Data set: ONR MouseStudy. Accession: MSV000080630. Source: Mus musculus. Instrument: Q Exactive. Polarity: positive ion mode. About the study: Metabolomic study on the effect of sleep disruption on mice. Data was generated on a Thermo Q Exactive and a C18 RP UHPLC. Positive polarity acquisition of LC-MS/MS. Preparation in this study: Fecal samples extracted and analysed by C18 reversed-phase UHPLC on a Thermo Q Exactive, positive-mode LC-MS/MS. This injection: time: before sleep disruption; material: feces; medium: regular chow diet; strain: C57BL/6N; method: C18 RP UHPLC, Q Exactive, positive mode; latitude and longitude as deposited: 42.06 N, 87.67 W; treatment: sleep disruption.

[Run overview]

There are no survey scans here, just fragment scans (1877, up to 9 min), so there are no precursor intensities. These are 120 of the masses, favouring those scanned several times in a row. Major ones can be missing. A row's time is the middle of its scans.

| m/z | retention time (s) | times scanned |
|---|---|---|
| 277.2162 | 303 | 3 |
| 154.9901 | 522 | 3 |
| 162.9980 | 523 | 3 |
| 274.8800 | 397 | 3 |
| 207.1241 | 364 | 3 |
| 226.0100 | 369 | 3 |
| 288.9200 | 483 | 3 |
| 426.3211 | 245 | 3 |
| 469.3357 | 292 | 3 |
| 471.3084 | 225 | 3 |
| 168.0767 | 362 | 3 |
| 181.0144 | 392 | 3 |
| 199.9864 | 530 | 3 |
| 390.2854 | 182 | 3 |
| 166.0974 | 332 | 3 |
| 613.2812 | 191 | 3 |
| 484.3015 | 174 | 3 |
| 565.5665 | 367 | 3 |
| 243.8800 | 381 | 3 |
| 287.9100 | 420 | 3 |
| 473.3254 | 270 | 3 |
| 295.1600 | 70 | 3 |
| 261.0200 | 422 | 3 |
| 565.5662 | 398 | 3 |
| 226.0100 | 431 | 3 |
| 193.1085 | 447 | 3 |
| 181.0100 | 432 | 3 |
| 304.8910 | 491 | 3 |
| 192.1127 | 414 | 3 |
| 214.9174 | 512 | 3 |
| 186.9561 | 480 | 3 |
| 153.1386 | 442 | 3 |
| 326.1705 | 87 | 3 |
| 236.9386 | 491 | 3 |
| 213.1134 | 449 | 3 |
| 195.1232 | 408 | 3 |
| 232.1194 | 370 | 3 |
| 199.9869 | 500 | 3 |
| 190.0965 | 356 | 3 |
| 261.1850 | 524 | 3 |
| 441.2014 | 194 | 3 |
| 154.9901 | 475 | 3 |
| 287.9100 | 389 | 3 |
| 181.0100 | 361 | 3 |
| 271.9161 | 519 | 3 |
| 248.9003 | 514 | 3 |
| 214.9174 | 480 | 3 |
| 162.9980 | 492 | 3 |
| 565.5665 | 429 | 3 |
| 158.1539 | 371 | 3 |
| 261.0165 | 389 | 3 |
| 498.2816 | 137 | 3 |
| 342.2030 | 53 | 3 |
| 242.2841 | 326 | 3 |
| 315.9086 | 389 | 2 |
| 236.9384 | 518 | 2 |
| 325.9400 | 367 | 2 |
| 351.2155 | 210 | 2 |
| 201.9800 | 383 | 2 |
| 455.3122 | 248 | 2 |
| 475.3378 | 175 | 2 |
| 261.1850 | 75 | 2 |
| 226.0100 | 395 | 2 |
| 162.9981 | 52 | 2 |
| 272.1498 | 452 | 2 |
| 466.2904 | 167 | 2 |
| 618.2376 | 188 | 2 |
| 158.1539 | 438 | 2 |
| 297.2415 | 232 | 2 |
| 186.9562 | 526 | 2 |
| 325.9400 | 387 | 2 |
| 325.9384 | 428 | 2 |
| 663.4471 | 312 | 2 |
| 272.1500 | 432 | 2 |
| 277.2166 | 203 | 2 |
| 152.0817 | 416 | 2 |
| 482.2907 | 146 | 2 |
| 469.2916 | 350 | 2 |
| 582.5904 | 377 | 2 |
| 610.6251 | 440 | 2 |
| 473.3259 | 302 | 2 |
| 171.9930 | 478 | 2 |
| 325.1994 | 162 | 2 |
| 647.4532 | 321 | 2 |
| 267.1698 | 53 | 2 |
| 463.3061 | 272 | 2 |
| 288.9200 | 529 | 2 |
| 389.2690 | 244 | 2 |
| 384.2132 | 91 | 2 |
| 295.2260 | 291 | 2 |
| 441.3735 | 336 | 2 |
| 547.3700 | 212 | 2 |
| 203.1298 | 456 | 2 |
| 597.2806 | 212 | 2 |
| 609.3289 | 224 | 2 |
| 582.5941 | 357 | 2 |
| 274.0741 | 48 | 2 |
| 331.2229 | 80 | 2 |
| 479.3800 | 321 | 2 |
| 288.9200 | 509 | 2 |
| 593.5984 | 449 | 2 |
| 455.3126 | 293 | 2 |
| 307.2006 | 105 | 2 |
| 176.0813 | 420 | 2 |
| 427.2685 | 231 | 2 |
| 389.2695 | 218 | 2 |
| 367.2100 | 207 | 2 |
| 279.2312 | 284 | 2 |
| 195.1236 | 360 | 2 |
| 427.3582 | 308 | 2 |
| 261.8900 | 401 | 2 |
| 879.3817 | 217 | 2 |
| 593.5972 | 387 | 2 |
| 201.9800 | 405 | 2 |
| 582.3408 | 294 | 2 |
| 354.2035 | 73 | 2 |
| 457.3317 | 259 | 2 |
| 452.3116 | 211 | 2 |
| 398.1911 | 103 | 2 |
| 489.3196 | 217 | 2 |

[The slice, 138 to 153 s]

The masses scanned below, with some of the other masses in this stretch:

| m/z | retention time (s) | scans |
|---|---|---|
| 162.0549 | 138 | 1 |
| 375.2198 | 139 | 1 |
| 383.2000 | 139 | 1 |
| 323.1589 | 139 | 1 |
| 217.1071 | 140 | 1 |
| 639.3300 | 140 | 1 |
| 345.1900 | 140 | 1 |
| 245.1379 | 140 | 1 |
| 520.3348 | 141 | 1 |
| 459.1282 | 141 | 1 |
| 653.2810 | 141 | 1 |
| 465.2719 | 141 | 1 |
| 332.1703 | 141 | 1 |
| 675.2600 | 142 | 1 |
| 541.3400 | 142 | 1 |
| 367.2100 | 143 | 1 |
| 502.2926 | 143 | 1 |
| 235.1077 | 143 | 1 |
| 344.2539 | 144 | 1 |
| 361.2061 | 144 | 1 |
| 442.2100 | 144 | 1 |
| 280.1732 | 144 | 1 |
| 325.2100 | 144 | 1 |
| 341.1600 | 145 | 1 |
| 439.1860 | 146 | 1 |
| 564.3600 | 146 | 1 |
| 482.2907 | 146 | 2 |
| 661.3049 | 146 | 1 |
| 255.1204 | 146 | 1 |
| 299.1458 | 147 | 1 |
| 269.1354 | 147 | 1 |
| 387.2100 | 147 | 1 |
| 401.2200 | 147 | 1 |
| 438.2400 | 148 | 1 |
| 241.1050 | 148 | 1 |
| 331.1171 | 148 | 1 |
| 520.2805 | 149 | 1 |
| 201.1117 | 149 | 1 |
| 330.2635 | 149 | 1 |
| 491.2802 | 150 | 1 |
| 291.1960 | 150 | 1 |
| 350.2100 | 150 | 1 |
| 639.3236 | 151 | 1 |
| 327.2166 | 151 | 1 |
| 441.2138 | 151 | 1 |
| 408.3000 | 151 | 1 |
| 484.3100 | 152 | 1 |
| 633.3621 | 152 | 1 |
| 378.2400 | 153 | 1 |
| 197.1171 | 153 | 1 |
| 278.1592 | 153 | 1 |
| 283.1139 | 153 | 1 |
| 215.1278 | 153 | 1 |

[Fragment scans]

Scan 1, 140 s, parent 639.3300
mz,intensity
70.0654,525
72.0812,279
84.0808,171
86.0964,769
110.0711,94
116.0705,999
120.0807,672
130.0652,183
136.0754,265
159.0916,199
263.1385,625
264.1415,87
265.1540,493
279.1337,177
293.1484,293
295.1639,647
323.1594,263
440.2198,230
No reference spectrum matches. Formula: undetermined. Low-mass fragments fit 159.0916 C10H11N2+, 130.0652 C9H8N+, 120.0807 C8H10N+, 116.0705 C5H10NO2+, 86.0964 C5H12N+, 84.0808 C5H10N+, 72.0812 C4H10N+, 70.0654 C4H8N+.

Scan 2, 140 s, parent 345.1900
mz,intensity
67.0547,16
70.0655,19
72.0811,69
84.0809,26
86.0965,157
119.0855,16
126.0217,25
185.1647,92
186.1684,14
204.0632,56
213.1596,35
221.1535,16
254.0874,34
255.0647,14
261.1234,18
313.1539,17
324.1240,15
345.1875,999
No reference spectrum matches. Formula: undetermined. Low-mass fragments fit 119.0855 C9H11+, 86.0965 C5H12N+, 84.0809 C5H10N+, 72.0811 C4H10N+, 70.0655 C4H8N+, 67.0547 C5H7+.

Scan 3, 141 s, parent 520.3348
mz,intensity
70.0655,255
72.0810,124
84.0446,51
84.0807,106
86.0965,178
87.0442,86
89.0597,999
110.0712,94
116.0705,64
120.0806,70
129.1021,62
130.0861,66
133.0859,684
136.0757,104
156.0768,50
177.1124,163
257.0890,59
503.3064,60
Tentative composition C22H50NO12+. Confidence 0.81. Class: Organooxygen compounds.
Peak formulas, by exact mass: 87.0442: C4H7O2+; 89.0597: C4H9O2+; 133.0859: C6H13O3+; 177.1124: C8H17O4+; 503.3064: C22H47O12+

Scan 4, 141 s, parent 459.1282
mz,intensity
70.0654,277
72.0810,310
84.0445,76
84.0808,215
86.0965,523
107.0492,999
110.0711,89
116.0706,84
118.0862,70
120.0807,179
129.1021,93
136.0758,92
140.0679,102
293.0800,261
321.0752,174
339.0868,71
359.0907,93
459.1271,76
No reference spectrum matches. Formula: undetermined. Low-mass fragments fit 120.0807 C8H10N+, 118.0862 C5H12NO2+, 116.0706 C5H10NO2+, 86.0965 C5H12N+, 84.0808 C5H10N+, 84.0445 C4H6NO+, 72.0810 C4H10N+, 70.0654 C4H8N+.

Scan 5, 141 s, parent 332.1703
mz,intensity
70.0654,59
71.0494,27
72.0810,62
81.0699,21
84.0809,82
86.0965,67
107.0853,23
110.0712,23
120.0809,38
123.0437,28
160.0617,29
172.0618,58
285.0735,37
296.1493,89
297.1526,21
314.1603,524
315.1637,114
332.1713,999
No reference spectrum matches. Formula: undetermined. Losses from the precursor: H2O to 314.1603, 2 H2O to 296.1493. Low-mass fragments fit 120.0809 C8H10N+, 86.0965 C5H12N+, 84.0809 C5H10N+, 72.0810 C4H10N+, 70.0654 C4H8N+.

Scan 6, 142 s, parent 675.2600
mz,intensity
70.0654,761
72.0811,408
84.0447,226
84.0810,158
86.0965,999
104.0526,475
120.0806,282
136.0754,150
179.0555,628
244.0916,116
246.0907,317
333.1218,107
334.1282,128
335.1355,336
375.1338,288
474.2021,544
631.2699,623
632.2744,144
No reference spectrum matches. Formula: undetermined. Losses from the precursor: CO2 to 631.2699. Low-mass fragments fit 120.0806 C8H10N+, 86.0965 C5H12N+, 84.0810 C5H10N+, 84.0447 C4H6NO+, 72.0811 C4H10N+, 70.0654 C4H8N+.

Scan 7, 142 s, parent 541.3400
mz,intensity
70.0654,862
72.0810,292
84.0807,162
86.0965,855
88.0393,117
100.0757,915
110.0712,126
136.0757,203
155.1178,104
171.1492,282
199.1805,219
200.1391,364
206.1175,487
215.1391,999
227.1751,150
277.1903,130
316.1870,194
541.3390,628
Ion C30H45N4O5+, likely [M+H]+ of C30H44N4O5; structure open. Confidence 0.76. Class: Phenols. A better scan would help confirm this.
Candidates for C30H44N4O5 [M+H]+, with the chance of each: 0.14 CC(=O)NCCCNCCCCN(CCCNC(=O)CCc1ccc(O)cc1)C(=O)CCc1ccc(O)cc1 (in silico); 0.86 not listed
Peak formulas, by exact mass: 70.0654: C4H8N+; 72.0810: C4H10N+; 84.0807: C5H10N+; 86.0965: C5H12N+; 88.0393: C3H6NO2+; 100.0757: C5H10NO+; 110.0712: C5H8N3+; 136.0757: C8H10NO+; 155.1178: C8H15N2O+; 171.1492: C9H19N2O+; 199.1805: C11H23N2O+; 200.1391: C9H18N3O2+; 206.1175: C12H16NO2+; 215.1391: C10H19N2O3+; 227.1751: C12H23N2O2+; 277.1903: C16H25N2O2+; 316.1870: C14H26N3O5+; 541.3390: precursor

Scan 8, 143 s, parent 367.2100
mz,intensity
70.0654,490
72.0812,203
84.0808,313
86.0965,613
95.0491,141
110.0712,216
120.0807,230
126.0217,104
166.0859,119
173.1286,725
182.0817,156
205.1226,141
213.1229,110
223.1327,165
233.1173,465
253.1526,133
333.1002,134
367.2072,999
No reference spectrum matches. Formula: undetermined. Low-mass fragments fit 120.0807 C8H10N+, 86.0965 C5H12N+, 84.0808 C5H10N+, 72.0812 C4H10N+, 70.0654 C4H8N+.

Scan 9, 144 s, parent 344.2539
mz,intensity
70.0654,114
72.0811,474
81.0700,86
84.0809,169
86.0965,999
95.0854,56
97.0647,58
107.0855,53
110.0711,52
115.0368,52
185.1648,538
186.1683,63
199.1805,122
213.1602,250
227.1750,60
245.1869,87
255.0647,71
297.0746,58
Ion C17H34N3O4+, likely [M+H]+ of C17H33N3O4; structure open. Confidence 0.95. Class: Polypeptides.
Candidates for C17H33N3O4 [M+H]+, with the chance of each: 0.06 Val-Ile-Ile, CCC(C)C(NC(=O)C(NC(=O)C(N)C(C)C)C(C)CC)C(=O)O; 0.04 Val-Ile-Leu, CCC(C)C(NC(=O)C(N)C(C)C)C(=O)NC(CC(C)C)C(=O)O; 0.03 Val-Leu-Ile, CCC(C)C(NC(=O)C(CC(C)C)NC(=O)C(N)C(C)C)C(=O)O; 0.87 not listed
Peak formulas, by exact mass: 70.0654: C4H8N+; 72.0811: C4H10N+; 81.0700: C6H9+; 84.0809: C5H10N+; 86.0965: C5H12N+; 95.0854: C7H11+; 97.0647: C6H9O+; 107.0855: C8H11+; 110.0711: C5H8N3+; 185.1648: C10H21N2O+; 199.1805: C11H23N2O+; 213.1602: C11H21N2O2+; 227.1750: C12H23N2O2+; 245.1869: C12H25N2O3+

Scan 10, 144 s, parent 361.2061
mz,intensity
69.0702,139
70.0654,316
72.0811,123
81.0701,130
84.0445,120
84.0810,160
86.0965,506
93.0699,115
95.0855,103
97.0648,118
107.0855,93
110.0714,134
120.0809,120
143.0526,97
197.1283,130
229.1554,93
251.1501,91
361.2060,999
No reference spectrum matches. Formula: undetermined. Low-mass fragments fit 120.0809 C8H10N+, 107.0855 C8H11+, 95.0855 C7H11+, 93.0699 C7H9+, 86.0965 C5H12N+, 84.0810 C5H10N+, 84.0445 C4H6NO+, 81.0701 C6H9+, 72.0811 C4H10N+, 70.0654 C4H8N+, 69.0702 C5H9+.

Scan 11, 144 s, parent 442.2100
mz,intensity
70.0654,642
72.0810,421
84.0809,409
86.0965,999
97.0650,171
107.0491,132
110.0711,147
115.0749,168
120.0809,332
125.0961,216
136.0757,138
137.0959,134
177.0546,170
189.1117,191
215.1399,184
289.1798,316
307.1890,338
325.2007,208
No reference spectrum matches. Formula: undetermined. Low-mass fragments fit 120.0809 C8H10N+, 86.0965 C5H12N+, 84.0809 C5H10N+, 72.0810 C4H10N+, 70.0654 C4H8N+.

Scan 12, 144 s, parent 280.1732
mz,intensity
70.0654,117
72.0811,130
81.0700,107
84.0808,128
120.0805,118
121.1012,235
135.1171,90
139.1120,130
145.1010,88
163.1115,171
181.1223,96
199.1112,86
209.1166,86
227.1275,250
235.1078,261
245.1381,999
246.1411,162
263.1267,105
Tentative composition C12H26NO6+. A better scan would help confirm this. Confidence 0.68.
Peak formulas, by exact mass: 81.0700: C6H9+; 135.1171: C10H15+; 139.1120: C9H15O+; 145.1010: C11H13+; 163.1115: C11H15O+; 181.1223: C11H17O2+; 209.1166: C12H17O3+; 227.1275: C12H19O4+; 245.1381: C12H21O5+

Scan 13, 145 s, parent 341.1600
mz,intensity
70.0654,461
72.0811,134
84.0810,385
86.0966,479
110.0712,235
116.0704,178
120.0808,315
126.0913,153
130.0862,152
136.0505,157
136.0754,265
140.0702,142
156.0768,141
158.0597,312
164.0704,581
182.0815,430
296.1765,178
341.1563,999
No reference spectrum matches. Candidate ion formulas, none certain: C18H21N4O3+ 0.24. Low-mass fragments fit 120.0808 C8H10N+, 116.0704 C5H10NO2+, 86.0966 C5H12N+, 84.0810 C5H10N+, 72.0811 C4H10N+, 70.0654 C4H8N+.

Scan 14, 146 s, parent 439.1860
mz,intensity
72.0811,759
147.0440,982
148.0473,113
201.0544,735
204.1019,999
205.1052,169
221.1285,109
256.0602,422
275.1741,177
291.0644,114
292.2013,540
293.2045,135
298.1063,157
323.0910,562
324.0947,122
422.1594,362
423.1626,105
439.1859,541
Ion C24H27N2O6+, likely [M+H]+ of C24H26N2O6; structure open. A better scan would help confirm this. Confidence 0.81.
Peak formulas, by exact mass: 72.0811: C4H10N+; 147.0440: C9H7O2+; 201.0544: C12H9O3+; 204.1019: C12H14NO2+; 221.1285: C12H17N2O2+; 256.0602: C14H10NO4+; 275.1741: C16H23N2O2+; 291.0644: C18H11O4+; 298.1063: C17H16NO4+; 323.0910: C19H15O5+; 422.1594: C24H24NO6+; 439.1859: precursor

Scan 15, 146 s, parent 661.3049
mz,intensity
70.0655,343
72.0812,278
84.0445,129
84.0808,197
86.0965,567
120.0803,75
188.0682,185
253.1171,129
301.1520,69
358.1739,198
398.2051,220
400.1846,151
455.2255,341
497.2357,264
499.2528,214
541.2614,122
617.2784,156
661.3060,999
Ion C30H46N4NaO11+, likely [M+Na]+ of C30H46N4O11; structure open. Confidence 0.90.
Candidates for C30H46N4O11 [M+Na]+, with the chance of each: 0.09 CC(C)CC(NC(=O)C(NCC(=O)C(O)C(O)C(O)CO)C(C)O)C(=O)NC(Cc1ccccc1)C(=O)N1CCCC1C(=O)O (in silico); 0.07 CC(C)CC(NC(=O)C1CCCN1C(=O)C(NCC(=O)C(O)C(O)C(O)CO)C(C)O)C(=O)NC(Cc1ccccc1)C(=O)O (in silico); 0.84 not listed
Peak formulas, by exact mass: 70.0655: C4H8N+; 72.0812: C4H10N+; 84.0445: C4H6NO+; 84.0808: C5H10N+; 86.0965: C5H12N+; 120.0803: C8H10N+; 188.0682: C9H11NNaO2+; 499.2528: C24H36N4NaO6+; 661.3060: precursor

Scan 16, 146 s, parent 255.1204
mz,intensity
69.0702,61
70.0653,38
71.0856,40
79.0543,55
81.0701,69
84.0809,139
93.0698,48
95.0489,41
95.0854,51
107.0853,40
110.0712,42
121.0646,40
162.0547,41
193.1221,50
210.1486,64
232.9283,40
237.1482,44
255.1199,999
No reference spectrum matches. Formula: undetermined. Low-mass fragments fit 95.0854 C7H11+, 93.0698 C7H9+, 84.0809 C5H10N+, 81.0701 C6H9+, 79.0543 C6H7+, 71.0856 C5H11+, 70.0653 C4H8N+, 69.0702 C5H9+.

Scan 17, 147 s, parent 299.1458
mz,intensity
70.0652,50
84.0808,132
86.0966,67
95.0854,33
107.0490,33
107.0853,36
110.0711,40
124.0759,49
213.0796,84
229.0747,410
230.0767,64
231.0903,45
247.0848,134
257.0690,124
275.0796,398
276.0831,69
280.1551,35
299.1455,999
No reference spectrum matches. Formula: undetermined. Low-mass fragments fit 107.0853 C8H11+, 95.0854 C7H11+, 86.0966 C5H12N+, 84.0808 C5H10N+, 70.0652 C4H8N+.

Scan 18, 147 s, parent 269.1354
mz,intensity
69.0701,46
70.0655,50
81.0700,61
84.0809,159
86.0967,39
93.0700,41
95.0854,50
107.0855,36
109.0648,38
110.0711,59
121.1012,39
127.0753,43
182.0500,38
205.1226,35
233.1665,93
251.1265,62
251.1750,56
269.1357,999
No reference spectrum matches. Formula: undetermined. Low-mass fragments fit 110.0711 C5H8N3+, 107.0855 C8H11+, 95.0854 C7H11+, 93.0700 C7H9+, 81.0700 C6H9+, 70.0655 C4H8N+, 69.0701 C5H9+.

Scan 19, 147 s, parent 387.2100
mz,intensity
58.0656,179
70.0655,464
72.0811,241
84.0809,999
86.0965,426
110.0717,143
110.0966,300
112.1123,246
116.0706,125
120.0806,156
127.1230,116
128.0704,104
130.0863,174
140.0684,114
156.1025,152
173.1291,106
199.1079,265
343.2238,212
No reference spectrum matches. Formula: undetermined. Low-mass fragments fit 156.1025 C8H14NO2+, 127.1230 C7H15N2+, 120.0806 C8H10N+, 116.0706 C5H10NO2+, 112.1123 C7H14N+, 110.0966 C7H12N+, 86.0965 C5H12N+, 84.0809 C5H10N+, 72.0811 C4H10N+, 70.0655 C4H8N+, 58.0656 C3H8N+.

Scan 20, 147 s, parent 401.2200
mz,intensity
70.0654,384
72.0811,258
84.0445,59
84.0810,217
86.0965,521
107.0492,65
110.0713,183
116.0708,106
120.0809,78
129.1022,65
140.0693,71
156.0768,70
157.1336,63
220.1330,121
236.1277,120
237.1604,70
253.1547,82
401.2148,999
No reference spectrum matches. Candidate ion formulas, none certain: C18H33N4O4S+ 0.12. Low-mass fragments fit 120.0809 C8H10N+, 116.0708 C5H10NO2+, 86.0965 C5H12N+, 84.0810 C5H10N+, 84.0445 C4H6NO+, 72.0811 C4H10N+, 70.0654 C4H8N+.

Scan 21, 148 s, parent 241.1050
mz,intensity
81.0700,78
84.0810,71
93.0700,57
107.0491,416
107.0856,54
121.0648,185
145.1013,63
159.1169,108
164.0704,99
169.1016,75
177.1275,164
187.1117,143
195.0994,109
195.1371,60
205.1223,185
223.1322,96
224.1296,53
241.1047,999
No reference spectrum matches. Formula: undetermined. Losses from the precursor: CH2O2 to 195.0994. Low-mass fragments fit 169.1016 C13H13+, 84.0810 C5H10N+, 81.0700 C6H9+.

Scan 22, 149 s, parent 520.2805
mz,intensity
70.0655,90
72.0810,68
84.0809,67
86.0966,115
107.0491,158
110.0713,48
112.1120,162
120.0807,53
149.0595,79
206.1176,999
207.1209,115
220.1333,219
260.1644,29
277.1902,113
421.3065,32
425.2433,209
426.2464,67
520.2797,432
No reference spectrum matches. Candidate ion formulas, none certain: C30H38N3O5+ 0.16. Low-mass fragments fit 120.0807 C8H10N+, 112.1120 C7H14N+, 86.0966 C5H12N+, 84.0809 C5H10N+, 72.0810 C4H10N+, 70.0655 C4H8N+.

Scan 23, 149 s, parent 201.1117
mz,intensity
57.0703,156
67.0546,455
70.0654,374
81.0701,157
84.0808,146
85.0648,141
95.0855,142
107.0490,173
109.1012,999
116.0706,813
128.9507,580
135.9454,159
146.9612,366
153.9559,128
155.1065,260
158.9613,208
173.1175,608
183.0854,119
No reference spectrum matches. Formula: undetermined. Losses from the precursor: CO to 173.1175, CH2O2 to 155.1065. Low-mass fragments fit 109.1012 C8H13+, 95.0855 C7H11+, 84.0808 C5H10N+, 81.0701 C6H9+, 70.0654 C4H8N+, 67.0546 C5H7+, 57.0703 C4H9+.

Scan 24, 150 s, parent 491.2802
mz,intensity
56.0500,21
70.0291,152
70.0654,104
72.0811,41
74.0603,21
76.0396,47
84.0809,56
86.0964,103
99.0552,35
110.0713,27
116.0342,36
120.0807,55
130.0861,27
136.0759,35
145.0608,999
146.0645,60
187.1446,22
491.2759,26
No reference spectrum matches. Formula: undetermined. Low-mass fragments fit 145.0608 C5H9N2O3+, 120.0807 C8H10N+, 86.0964 C5H12N+, 84.0809 C5H10N+, 70.0654 C4H8N+, 70.0291 C3H4NO+.

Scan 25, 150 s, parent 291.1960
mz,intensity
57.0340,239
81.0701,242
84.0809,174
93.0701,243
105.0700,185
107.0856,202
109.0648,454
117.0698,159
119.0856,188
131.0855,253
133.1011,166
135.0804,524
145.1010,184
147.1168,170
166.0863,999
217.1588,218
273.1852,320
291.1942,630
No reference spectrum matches. Formula: undetermined. Losses from the precursor: H2O to 273.1852. Low-mass fragments fit 147.1168 C11H15+, 145.1010 C11H13+, 133.1011 C10H13+, 131.0855 C10H11+, 119.0856 C9H11+, 117.0698 C9H9+, 107.0856 C8H11+, 105.0700 C8H9+, 93.0701 C7H9+, 84.0809 C5H10N+, 81.0701 C6H9+, 57.0340 C3H5O+.

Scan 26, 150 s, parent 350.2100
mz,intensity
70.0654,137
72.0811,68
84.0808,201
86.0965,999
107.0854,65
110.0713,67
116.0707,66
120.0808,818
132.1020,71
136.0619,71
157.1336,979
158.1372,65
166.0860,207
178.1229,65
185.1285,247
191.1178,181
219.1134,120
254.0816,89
Ion C18H28N3O4+, likely [M+H]+ of C18H27N3O4; structure open. Confidence 0.98. Class: Polypeptides.
Candidates for C18H27N3O4 [M+H]+, with the chance of each: 0.08 Ala-Ile-Phe, CCC(C)C(NC(=O)C(C)N)C(=O)NC(Cc1ccccc1)C(=O)O; 0.05 Leu-Ala-Phe, CC(C)CC(N)C(=O)NC(C)C(=O)NC(Cc1ccccc1)C(=O)O; 0.87 not listed
Peak formulas, by exact mass: 70.0654: C4H8N+; 72.0811: C4H10N+; 84.0808: C5H10N+; 86.0965: C5H12N+; 107.0854: C8H11+; 110.0713: C5H8N3+; 116.0707: C5H10NO2+; 120.0808: C8H10N+; 132.1020: C6H14NO2+; 157.1336: C8H17N2O+; 166.0860: C9H12NO2+; 178.1229: C11H16NO+; 185.1285: C9H17N2O2+; 191.1178: C11H15N2O+; 219.1134: C12H15N2O2+

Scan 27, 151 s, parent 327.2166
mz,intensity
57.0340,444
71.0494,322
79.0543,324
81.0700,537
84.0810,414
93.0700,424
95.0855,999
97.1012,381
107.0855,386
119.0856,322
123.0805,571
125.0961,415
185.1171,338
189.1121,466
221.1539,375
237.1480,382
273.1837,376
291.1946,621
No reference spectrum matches. Formula: undetermined. Losses from the precursor: 2 H2O to 291.1946, 3 H2O to 273.1837. Low-mass fragments fit 119.0856 C9H11+, 107.0855 C8H11+, 97.1012 C7H13+, 95.0855 C7H11+, 93.0700 C7H9+, 84.0810 C5H10N+, 81.0700 C6H9+, 79.0543 C6H7+, 57.0340 C3H5O+.

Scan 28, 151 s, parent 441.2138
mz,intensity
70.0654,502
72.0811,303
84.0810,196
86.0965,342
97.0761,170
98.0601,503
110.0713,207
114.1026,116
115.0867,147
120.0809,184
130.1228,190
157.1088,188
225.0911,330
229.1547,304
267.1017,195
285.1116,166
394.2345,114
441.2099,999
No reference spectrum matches. Candidate ion formulas, none certain: C23H29N4O5+ 0.10. Low-mass fragments fit 120.0809 C8H10N+, 115.0867 C5H11N2O+, 97.0761 C5H9N2+, 86.0965 C5H12N+, 84.0810 C5H10N+, 72.0811 C4H10N+, 70.0654 C4H8N+.

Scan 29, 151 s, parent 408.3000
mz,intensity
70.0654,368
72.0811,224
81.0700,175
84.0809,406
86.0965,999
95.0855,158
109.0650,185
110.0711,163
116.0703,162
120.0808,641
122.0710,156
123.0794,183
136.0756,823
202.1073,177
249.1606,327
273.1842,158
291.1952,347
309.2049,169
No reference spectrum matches. Formula: undetermined. Low-mass fragments fit 122.0710 C6H8N3+, 120.0808 C8H10N+, 116.0703 C5H10NO2+, 110.0711 C5H8N3+, 95.0855 C7H11+, 86.0965 C5H12N+, 84.0809 C5H10N+, 81.0700 C6H9+, 72.0811 C4H10N+, 70.0654 C4H8N+.

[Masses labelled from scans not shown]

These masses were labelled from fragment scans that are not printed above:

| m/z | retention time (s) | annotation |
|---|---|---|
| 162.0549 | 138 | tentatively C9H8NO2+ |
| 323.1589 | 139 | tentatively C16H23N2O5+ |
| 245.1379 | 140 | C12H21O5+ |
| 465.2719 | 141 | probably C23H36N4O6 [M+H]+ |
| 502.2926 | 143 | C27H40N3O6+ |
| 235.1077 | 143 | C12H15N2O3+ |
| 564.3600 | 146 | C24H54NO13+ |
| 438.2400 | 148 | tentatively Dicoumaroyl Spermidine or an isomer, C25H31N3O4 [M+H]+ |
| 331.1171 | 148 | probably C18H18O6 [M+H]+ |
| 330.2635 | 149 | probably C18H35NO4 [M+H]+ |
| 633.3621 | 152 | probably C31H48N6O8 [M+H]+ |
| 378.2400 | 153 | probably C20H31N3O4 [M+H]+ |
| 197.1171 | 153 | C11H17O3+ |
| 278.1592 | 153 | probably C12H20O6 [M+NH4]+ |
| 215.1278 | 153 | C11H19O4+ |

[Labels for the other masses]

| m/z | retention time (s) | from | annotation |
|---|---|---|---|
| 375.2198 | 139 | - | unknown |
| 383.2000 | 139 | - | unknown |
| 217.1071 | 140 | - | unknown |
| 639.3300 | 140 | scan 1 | unknown |
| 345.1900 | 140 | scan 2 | unknown |
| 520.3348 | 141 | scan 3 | tentatively C22H50NO12+ |
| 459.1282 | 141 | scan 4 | unknown |
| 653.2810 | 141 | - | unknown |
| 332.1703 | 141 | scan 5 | unknown |
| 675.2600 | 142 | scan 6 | unknown |
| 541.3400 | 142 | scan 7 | probably C30H44N4O5 [M+H]+ |
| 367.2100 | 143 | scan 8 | unknown |
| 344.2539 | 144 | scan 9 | probably C17H33N3O4 [M+H]+ |
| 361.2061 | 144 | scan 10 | unknown |
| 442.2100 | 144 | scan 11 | unknown |
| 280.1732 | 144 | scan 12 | tentatively C12H26NO6+ |
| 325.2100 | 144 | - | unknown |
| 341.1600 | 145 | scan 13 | unknown |
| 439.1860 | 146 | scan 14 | probably C24H26N2O6 [M+H]+ |
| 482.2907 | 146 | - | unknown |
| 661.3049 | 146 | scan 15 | probably C30H46N4O11 [M+Na]+ |
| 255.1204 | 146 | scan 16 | unknown |
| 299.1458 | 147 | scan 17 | unknown |
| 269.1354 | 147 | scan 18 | unknown |
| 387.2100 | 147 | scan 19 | unknown |
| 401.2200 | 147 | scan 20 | unknown |
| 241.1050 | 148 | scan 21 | unknown |
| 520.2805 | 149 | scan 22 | unknown |
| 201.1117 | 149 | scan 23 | unknown |
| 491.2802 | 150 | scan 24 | unknown |
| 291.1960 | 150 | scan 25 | unknown |
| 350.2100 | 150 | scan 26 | probably C18H27N3O4 [M+H]+ |
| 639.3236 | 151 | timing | probably [M+H]+ of the molecule that gives 661.3049 (C30H46N4O11) |
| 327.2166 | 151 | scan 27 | unknown |
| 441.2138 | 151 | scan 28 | unknown |
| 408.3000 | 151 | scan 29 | unknown |
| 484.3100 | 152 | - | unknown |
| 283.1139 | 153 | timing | probably [M+Na]+ of the molecule that gives 278.1592 (C12H20O6) |

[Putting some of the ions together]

- At 146 s, 2 masses probably come from one molecule, C30H46N4O11: 661.3049 [M+Na]+ and 639.3236 [M+H]+.
- At 153 s, 2 masses probably come from one molecule, C12H20O6: 278.1592 [M+NH4]+ and 283.1139 [M+Na]+.